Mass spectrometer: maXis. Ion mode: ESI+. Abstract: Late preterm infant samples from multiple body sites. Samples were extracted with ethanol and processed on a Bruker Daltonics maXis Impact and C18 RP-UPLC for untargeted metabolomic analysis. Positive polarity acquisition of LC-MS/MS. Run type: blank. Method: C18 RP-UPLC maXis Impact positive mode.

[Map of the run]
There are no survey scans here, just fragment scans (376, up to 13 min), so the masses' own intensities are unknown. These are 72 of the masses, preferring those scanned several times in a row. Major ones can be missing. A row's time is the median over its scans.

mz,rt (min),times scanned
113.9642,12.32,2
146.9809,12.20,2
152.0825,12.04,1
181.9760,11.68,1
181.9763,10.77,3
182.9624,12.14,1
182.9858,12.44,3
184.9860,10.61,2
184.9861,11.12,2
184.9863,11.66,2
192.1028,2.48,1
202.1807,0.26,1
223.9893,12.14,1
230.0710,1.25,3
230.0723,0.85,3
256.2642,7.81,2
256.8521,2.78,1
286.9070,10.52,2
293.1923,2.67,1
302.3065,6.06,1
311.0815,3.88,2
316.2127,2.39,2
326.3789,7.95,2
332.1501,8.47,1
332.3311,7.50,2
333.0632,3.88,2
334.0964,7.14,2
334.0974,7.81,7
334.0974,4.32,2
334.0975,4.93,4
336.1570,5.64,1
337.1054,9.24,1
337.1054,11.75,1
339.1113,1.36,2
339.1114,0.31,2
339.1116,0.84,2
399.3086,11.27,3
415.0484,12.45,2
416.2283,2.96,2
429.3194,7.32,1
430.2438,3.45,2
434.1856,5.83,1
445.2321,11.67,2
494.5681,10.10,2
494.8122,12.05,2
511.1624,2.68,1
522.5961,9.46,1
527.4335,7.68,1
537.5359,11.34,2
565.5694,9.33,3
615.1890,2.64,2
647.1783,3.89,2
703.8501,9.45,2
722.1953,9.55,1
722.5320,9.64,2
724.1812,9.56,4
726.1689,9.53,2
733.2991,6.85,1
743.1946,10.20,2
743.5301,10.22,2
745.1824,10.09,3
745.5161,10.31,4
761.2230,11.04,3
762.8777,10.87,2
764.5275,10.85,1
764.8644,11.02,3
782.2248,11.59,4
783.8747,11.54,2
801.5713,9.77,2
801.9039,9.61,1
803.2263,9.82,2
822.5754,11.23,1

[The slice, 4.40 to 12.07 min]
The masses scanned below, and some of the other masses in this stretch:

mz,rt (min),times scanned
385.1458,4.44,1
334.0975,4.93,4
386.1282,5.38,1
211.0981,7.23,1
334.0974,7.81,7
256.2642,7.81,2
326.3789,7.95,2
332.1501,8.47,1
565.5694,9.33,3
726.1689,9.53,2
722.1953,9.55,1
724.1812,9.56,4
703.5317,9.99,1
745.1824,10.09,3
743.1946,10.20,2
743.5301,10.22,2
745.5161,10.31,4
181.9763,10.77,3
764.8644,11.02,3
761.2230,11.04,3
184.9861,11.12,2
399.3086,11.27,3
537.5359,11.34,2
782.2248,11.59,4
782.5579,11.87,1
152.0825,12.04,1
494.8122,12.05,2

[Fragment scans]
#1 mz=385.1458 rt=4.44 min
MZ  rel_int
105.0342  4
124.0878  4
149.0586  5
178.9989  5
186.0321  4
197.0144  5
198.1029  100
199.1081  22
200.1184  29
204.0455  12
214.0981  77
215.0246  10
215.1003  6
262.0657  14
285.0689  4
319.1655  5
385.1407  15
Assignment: Ion C18H21N6O2S+, likely [M+H]+ of C18H20N6O2S; structure open.
Structure candidates for C18H20N6O2S [M+H]+, most likely first:
Cc1cc(C)nc(Nc2ccc(S(=O)(=O)Nc3nc(C)cc(C)n3)cc2)n1 (in silico): 0.23
other: 0.77
Peak formulas, by exact mass:
m/z 385.1407 C18H21N6O2S+ precursor
m/z 319.1655 C18H19N6+ loss of H2O2S
m/z 285.0689 C15H13N2O2S+
m/z 262.0657 C12H12N3O2S+
m/z 214.0981 C12H12N3O+
m/z 200.1184 C12H14N3+
m/z 197.0144 C6H5N4O2S+
m/z 124.0878 C6H10N3+
m/z 105.0342 C7H5O+

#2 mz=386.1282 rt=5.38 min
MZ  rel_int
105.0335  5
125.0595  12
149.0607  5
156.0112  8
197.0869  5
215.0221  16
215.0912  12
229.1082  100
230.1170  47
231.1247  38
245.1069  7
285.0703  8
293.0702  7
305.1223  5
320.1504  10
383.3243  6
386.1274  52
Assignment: Ion C18H20N5O3S+, likely [M+H]+ of C18H19N5O3S; structure open.
Structure candidates for C18H19N5O3S [M+H]+, most likely first:
Nc1ccc(S(=O)(=O)Nc2nc3ccccc3nc2N2CCOCC2)cc1: 0.11
other: 0.89
Peak formulas, by exact mass:
m/z 386.1274 C18H20N5O3S+ precursor
m/z 320.1504 C18H18N5O+ loss of H2O2S
m/z 285.0703 C15H13N2O2S+
m/z 231.1247 C12H15N4O+
m/z 230.1170 C14H16NO2+
m/z 229.1082 C12H13N4O+
m/z 197.0869 C8H13N4S+
m/z 156.0112 C6H6NO2S+
m/z 149.0607 C9H9O2+
m/z 125.0595 C7H9O2+
m/z 105.0335 C7H5O+

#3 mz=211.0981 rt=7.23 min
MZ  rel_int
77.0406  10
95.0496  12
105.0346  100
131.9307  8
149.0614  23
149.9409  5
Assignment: Tentatively 2-(2-Hydroxyethoxy)ethyl benzoate, O=C(OCCOCCO)c1ccccc1 or a related isomer (C11H14O4, [M+H]+). Class: Benzene and substituted derivatives.
Structure candidates for C11H14O4 [M+H]+, most likely first:
2-(2-Hydroxyethoxy)ethyl benzoate, O=C(OCCOCCO)c1ccccc1: 0.44
other: 0.56
Peak formulas, by exact mass:
m/z 149.0614 C9H9O2+ loss of C2H6O2
m/z 105.0346 C7H5O+
m/z 95.0496 C6H7O+
m/z 77.0406 C6H5+

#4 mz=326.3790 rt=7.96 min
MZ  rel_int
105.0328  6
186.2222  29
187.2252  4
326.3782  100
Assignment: [M]+ of C22H48N: Didecyl-dimethylammonium, CCCCCCCCCC[N+](C)(C)CCCCCCCCCC, or an isomer much like it.
Peak formulas, by exact mass:
m/z 326.3782 C22H48N+ precursor
m/z 186.2222 C12H28N+

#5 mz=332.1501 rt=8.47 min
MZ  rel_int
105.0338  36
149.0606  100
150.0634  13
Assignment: Best structure, with high confidence: Diethylene glycol dibenzoate, O=C(OCCOCCOC(=O)c1ccccc1)c1ccccc1 (C18H18O5, [M+NH4]+).
Structure candidates for C18H18O5 [M+NH4]+, most likely first:
Diethylene glycol dibenzoate, O=C(OCCOCCOC(=O)c1ccccc1)c1ccccc1: 0.97
other: 0.03
Peak formulas, by exact mass:
m/z 149.0606 C9H9O2+
m/z 105.0338 C7H5O+ benzoyl

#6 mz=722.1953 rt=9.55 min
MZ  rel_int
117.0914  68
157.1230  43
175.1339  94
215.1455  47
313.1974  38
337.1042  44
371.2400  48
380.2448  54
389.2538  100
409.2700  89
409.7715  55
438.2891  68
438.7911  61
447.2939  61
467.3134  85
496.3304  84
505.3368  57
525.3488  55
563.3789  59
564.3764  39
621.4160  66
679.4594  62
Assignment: Not annotated.

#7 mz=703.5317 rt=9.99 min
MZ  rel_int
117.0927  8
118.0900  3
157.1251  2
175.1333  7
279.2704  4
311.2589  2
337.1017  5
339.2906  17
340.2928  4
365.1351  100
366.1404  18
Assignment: Ranked ion formulas (unconfirmed): C39H76O8P+ 0.23.

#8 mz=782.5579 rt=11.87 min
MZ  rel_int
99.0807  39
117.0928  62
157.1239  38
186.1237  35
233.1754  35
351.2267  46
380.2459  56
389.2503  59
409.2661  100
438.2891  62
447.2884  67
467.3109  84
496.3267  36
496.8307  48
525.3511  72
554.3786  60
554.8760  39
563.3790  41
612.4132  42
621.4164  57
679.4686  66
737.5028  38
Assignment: Mass differences fit C2H7N to 737.5028. Low-mass fragments fit 117.0928 C6H13O2+.

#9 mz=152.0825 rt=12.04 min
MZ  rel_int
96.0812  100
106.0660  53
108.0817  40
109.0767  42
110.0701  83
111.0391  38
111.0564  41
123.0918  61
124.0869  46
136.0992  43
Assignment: The ion is C7H10N3O+.
Peak formulas, by exact mass:
m/z 124.0869 C6H10N3+ loss of CO
m/z 111.0564 C5H7N2O+ loss of C2H3N
m/z 110.0701 C5H8N3+ loss of C2H2O
m/z 109.0767 C6H9N2+ loss of HNCO
m/z 96.0812 C6H10N+ loss of CN2O

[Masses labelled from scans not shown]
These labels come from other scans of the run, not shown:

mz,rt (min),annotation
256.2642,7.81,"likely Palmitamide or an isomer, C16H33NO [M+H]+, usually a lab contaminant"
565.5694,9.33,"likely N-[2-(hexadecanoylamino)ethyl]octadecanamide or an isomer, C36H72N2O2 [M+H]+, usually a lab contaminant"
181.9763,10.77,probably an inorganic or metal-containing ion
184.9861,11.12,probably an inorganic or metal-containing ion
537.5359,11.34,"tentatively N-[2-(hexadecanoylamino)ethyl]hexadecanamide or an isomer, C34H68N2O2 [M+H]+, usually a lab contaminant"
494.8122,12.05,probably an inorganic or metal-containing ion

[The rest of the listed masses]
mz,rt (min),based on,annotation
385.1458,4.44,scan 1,probably C18H20N6O2S [M+H]+
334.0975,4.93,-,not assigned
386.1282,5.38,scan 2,probably C18H19N5O3S [M+H]+
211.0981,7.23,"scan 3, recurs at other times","tentatively 2-(2-Hydroxyethoxy)ethyl benzoate or an isomer, C11H14O4 [M+H]+, usually a lab contaminant (perhaps background, or a peak's tail)"
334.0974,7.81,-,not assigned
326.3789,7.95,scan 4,"Didecyl-dimethylammonium or an isomer, C22H48N [M]+, usually a lab contaminant"
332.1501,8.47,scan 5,"Diethylene glycol dibenzoate, C18H18O5 [M+NH4]+, usually a lab contaminant"
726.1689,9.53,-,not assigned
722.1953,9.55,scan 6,not assigned
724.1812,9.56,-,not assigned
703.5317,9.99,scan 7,not assigned
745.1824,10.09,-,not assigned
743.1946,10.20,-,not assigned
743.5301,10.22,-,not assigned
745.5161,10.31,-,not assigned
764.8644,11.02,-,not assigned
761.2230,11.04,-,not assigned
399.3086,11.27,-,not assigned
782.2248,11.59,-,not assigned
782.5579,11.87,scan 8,not assigned
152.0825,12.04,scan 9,C7H10N3O+